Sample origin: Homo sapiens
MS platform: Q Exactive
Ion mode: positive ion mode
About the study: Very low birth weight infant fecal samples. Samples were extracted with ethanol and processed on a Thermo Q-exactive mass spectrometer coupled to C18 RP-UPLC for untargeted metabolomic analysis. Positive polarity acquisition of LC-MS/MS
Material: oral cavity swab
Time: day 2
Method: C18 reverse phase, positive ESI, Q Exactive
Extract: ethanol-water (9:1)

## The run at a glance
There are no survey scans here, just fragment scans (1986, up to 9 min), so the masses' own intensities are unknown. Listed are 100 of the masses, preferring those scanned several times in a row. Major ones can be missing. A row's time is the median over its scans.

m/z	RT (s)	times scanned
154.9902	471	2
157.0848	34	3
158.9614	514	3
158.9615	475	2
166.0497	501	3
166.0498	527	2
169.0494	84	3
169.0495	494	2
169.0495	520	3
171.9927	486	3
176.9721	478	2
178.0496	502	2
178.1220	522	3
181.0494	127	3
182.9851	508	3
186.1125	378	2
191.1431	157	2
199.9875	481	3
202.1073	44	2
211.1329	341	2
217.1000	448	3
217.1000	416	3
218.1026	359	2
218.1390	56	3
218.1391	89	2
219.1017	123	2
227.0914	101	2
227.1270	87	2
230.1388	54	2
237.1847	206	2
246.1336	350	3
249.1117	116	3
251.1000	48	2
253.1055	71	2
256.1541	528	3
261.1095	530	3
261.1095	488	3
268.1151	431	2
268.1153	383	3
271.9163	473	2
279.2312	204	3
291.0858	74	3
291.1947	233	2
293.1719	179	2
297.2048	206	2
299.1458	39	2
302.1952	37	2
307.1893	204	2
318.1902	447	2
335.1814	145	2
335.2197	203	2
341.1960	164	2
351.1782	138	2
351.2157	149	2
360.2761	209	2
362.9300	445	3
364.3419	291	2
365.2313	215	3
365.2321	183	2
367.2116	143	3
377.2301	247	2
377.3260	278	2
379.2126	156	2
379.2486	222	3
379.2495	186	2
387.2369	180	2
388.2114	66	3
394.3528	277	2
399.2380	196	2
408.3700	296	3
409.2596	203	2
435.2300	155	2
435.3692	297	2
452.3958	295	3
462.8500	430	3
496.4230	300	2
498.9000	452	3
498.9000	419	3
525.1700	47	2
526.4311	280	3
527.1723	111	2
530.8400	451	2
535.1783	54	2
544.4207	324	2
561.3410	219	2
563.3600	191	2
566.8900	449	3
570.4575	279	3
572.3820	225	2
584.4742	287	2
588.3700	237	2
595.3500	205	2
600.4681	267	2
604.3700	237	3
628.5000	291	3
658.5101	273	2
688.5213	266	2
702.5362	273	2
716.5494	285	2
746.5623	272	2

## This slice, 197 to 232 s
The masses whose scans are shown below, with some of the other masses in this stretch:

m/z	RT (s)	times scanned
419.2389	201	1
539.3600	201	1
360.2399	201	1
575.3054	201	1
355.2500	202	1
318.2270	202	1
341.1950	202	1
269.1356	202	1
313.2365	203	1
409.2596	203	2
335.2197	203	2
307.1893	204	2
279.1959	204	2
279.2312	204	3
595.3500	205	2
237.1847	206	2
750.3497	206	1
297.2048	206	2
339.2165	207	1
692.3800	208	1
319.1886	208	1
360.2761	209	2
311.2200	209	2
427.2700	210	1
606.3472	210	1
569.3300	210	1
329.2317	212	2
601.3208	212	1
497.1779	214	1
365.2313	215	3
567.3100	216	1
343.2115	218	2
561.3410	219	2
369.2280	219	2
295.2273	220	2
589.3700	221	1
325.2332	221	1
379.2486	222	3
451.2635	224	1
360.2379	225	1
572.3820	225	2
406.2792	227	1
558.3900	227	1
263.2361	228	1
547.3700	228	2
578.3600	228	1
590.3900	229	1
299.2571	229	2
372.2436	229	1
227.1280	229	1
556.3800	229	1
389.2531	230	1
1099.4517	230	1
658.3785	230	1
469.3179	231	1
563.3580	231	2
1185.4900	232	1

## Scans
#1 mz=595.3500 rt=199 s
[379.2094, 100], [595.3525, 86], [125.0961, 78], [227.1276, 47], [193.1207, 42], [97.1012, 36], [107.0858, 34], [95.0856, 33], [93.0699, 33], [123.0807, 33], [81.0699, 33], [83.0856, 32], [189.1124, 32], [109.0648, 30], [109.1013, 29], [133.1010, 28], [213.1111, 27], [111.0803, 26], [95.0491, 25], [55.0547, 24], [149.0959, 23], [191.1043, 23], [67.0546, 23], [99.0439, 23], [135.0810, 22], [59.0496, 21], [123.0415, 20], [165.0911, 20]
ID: By mass alone: 107.0858 C8H11+, 97.1012 C7H13+, 95.0856 C7H11+, 93.0699 C7H9+, 81.0699 C6H9+. Ranked ion formulas (unconfirmed): C32H51O10+ 0.12.

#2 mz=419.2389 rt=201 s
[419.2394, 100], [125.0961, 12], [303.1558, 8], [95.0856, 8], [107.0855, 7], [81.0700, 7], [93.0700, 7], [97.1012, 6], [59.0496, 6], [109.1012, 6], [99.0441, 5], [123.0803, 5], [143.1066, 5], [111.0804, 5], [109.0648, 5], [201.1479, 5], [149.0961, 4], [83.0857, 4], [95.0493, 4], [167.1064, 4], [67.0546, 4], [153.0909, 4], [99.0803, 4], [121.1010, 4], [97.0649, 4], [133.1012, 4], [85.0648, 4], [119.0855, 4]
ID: Ion C22H36NaO6+, likely [M+Na]+ of C22H36O6; structure open. This scan alone may not settle the call. (p = 0.70)

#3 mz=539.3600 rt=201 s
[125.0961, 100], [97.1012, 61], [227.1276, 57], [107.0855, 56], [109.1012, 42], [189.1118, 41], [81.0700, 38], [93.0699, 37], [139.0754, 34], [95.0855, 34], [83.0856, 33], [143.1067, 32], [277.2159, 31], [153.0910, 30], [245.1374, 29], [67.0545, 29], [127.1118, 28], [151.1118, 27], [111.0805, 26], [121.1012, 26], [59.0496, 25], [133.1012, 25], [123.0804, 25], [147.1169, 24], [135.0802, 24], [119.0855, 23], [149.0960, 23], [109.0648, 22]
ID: Ion formula probably C30H51O8+. (p = 0.88)

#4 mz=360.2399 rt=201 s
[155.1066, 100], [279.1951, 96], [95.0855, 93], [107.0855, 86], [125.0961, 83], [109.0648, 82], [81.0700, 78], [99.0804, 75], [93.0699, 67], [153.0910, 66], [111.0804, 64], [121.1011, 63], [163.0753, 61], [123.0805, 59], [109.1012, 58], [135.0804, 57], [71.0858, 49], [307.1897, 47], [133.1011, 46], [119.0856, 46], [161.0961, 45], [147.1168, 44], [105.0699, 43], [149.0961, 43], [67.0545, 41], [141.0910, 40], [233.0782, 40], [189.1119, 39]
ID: Ion C18H34NO6+, likely [M+NH4]+ of C18H30O6; structure open. This scan alone may not settle the call. (p = 0.87)

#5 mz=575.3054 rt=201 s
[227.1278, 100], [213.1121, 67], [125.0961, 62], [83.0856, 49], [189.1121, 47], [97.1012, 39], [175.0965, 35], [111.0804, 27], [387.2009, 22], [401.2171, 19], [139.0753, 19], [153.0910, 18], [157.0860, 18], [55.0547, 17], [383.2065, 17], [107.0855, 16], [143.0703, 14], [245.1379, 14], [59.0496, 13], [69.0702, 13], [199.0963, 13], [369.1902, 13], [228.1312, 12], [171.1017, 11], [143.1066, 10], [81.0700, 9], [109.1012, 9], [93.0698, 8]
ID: Ion formula probably C28H47O12+.

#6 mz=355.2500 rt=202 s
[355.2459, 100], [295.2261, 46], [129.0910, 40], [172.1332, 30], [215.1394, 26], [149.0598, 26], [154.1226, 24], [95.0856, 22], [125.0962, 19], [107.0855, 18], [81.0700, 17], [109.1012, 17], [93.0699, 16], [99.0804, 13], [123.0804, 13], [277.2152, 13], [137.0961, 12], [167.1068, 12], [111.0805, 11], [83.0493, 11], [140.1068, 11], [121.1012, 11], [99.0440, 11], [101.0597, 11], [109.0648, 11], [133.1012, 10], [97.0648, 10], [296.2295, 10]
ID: Ion formula probably C20H35O5+. This scan alone may not settle the call. (p = 0.51)

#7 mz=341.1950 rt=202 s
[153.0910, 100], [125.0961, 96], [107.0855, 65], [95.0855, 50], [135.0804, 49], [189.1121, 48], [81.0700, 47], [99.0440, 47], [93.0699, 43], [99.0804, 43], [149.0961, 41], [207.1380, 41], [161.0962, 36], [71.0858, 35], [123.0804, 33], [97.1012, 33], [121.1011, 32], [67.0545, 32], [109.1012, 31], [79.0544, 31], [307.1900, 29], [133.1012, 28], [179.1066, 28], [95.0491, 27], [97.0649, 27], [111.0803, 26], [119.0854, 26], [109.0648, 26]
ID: Ion formula probably C18H29O6+. This scan alone may not settle the call. (p = 0.87)

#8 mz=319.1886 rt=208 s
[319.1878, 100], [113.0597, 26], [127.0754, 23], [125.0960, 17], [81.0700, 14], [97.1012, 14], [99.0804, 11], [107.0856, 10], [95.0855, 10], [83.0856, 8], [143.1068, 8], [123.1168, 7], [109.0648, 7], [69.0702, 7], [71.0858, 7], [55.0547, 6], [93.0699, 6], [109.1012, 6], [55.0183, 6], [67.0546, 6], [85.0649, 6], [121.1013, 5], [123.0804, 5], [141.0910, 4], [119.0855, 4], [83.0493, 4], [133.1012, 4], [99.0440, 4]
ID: Ion C17H28NaO4+, likely [M+Na]+ of C17H28O4; structure open. (p = 0.90)

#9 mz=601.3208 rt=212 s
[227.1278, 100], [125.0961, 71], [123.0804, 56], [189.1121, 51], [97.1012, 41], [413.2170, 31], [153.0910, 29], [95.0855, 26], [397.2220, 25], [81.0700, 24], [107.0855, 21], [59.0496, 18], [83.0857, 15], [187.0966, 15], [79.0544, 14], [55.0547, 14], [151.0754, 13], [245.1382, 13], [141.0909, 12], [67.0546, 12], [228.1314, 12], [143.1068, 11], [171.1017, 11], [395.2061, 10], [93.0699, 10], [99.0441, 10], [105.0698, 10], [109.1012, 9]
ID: Ion C30H49O12+, likely [M+H]+ of C30H48O12; structure open. (p = 0.92)

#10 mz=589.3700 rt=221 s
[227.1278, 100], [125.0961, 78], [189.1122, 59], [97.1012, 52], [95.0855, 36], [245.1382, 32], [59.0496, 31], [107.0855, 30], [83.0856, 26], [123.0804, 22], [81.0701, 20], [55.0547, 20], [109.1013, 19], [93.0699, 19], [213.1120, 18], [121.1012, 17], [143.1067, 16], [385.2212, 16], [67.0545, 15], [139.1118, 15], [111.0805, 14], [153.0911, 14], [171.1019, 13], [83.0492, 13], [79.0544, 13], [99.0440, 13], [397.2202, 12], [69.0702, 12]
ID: By mass alone: 107.0855 C8H11+, 97.1012 C7H13+, 95.0855 C7H11+, 83.0856 C6H11+, 59.0496 C3H7O+. Ranked ion formulas (unconfirmed): C34H53O8+ 0.09.

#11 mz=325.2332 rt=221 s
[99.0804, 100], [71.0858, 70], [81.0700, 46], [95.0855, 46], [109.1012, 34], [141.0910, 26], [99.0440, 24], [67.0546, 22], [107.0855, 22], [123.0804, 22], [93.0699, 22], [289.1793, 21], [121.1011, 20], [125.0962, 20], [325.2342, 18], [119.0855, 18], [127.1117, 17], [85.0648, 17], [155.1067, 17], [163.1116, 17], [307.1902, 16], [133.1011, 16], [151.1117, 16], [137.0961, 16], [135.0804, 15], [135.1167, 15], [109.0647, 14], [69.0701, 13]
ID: By mass alone: 109.1012 C8H13+, 95.0855 C7H11+, 81.0700 C6H9+, 71.0858 C5H11+, 67.0546 C5H7+.

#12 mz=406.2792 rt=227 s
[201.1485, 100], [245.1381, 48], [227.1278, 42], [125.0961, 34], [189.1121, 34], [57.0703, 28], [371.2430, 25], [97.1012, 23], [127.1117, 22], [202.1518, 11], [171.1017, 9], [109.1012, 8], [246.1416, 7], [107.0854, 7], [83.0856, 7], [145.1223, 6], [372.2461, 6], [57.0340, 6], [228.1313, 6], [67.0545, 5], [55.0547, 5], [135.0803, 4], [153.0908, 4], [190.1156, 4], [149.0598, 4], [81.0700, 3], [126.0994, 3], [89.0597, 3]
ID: Neutral losses: H2O + NH3 to 371.2430. Ion formula probably C20H40NO7+.

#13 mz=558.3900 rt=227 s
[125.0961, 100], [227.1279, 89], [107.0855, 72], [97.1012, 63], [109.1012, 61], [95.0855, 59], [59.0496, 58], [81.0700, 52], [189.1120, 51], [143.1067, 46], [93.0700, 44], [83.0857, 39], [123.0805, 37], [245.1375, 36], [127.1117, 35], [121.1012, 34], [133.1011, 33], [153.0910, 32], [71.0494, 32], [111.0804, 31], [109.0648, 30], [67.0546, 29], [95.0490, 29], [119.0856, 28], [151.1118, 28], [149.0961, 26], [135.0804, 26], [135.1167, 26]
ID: By mass alone: 109.1012 C8H13+, 107.0855 C8H11+, 97.1012 C7H13+, 95.0855 C7H11+, 59.0496 C3H7O+. Ranked ion formulas (unconfirmed): C30H57NO6P+ 0.37.

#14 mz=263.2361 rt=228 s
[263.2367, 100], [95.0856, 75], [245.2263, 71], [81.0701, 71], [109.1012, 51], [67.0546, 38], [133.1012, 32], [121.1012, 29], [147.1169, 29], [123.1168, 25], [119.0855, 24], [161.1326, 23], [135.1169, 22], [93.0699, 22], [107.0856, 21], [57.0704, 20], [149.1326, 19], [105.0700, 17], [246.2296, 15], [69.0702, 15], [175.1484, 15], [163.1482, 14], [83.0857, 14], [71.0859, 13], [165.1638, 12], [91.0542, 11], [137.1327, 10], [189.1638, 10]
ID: Neutral losses: H2O to 245.2263. The ion is C18H31O+. (p = 1.00) Class: Fatty Acyls.

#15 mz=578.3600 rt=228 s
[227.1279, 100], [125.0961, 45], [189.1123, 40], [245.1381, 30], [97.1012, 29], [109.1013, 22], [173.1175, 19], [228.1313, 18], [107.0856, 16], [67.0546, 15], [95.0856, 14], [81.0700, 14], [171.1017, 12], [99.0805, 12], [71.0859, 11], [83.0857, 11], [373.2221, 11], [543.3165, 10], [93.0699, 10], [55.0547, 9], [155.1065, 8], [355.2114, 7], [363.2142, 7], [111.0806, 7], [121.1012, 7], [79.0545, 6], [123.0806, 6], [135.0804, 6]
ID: By mass alone: 109.1013 C8H13+, 107.0856 C8H11+, 97.1012 C7H13+, 95.0856 C7H11+, 67.0546 C5H7+.

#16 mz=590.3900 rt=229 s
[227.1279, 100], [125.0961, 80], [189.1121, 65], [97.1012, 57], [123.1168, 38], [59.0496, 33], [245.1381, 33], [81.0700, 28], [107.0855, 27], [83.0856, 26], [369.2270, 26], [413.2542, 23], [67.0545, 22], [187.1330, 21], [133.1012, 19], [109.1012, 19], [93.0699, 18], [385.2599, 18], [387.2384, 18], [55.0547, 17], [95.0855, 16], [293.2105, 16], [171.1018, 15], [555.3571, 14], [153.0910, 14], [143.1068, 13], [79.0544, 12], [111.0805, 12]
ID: By mass alone: 123.1168 C9H15+, 107.0855 C8H11+, 97.1012 C7H13+, 81.0700 C6H9+, 59.0496 C3H7O+. Ranked ion formulas (unconfirmed): C30H56NO10+ 0.39.

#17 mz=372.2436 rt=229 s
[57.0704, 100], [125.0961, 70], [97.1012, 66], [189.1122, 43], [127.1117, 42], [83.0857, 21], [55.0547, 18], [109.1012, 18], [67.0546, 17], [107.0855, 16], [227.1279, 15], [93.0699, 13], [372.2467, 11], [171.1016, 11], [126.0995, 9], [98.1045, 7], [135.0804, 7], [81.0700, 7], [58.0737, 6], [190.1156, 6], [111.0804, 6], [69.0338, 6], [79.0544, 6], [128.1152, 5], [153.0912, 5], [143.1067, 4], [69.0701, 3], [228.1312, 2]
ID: By mass alone: 109.1012 C8H13+, 97.1012 C7H13+, 83.0857 C6H11+, 57.0704 C4H9+, 55.0547 C4H7+.

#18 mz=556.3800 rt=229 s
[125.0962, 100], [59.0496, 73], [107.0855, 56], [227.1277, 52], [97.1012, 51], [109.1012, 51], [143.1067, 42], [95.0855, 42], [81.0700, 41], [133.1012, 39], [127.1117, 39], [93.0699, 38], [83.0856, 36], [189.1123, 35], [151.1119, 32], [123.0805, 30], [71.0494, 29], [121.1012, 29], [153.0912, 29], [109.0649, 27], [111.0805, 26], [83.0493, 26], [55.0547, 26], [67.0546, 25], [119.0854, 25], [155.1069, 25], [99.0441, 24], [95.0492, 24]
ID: By mass alone: 109.1012 C8H13+, 107.0855 C8H11+, 97.1012 C7H13+, 95.0855 C7H11+, 59.0496 C3H7O+.

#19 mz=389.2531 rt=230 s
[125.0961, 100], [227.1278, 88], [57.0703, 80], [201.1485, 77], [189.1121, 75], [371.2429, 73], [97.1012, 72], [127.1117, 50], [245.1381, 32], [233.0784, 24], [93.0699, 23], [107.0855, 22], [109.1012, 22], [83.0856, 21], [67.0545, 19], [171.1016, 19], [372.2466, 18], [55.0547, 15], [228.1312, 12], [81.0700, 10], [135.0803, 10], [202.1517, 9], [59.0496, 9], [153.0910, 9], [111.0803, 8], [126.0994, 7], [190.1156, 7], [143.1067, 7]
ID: Neutral losses: H2O to 371.2429. Ion formula probably C20H37O7+.

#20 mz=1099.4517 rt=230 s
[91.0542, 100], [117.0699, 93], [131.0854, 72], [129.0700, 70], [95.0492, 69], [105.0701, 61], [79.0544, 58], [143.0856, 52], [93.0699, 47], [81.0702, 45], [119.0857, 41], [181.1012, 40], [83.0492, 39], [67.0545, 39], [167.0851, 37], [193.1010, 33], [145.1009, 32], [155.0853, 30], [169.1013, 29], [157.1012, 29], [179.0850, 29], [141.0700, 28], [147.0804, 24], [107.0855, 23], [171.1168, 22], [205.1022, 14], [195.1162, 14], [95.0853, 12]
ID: By mass alone: 131.0854 C10H11+, 129.0700 C10H9+, 117.0699 C9H9+, 105.0701 C8H9+, 91.0542 C7H7+.

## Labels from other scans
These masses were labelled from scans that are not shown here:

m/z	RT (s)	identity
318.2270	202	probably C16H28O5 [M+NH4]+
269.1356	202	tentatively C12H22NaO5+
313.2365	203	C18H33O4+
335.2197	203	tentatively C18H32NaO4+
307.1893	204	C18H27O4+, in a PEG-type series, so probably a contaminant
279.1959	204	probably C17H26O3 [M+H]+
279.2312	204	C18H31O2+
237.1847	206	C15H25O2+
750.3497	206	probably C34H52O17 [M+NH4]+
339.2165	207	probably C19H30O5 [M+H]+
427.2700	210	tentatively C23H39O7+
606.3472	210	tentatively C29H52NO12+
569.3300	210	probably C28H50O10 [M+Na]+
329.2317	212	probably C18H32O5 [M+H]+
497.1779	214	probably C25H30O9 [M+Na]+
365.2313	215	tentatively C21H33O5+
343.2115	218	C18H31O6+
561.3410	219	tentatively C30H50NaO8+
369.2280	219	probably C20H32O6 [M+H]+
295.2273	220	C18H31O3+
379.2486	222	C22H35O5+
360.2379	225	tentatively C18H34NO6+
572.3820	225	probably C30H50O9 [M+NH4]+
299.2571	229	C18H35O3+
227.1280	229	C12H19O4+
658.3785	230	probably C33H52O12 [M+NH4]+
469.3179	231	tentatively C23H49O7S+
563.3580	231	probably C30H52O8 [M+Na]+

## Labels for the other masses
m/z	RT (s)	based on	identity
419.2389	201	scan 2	probably C22H36O6 [M+Na]+
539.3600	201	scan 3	tentatively C30H51O8+
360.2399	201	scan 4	probably C18H30O6 [M+NH4]+
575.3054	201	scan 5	tentatively C28H47O12+
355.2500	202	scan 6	tentatively C20H35O5+
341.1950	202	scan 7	tentatively C18H29O6+
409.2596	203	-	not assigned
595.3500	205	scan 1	not assigned
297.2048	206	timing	probably [M+H]+ of the molecule that gives 319.1886 (C17H28O4)
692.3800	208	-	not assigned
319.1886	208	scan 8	probably C17H28O4 [M+Na]+
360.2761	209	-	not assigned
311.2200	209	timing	probably [M+H-H2O]+ of the molecule that gives 329.2317 (C18H32O5)
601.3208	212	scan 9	probably C30H48O12 [M+H]+
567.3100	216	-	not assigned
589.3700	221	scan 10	not assigned
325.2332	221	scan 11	not assigned
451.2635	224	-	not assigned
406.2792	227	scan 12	tentatively C20H40NO7+
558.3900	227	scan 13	not assigned
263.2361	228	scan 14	C18H31O+
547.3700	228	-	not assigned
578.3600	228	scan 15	not assigned
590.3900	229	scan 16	not assigned
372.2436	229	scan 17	not assigned
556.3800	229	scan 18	not assigned
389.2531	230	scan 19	tentatively C20H37O7+
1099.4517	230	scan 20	not assigned
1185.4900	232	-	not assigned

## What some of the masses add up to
- At 208 s, 2 masses probably come from one molecule, C17H28O4: 319.1886 [M+Na]+ and 297.2048 [M+H]+.
- At 212 s, 2 masses probably come from one molecule, C18H32O5: 329.2317 [M+H]+ and 311.2200 [M+H-H2O]+.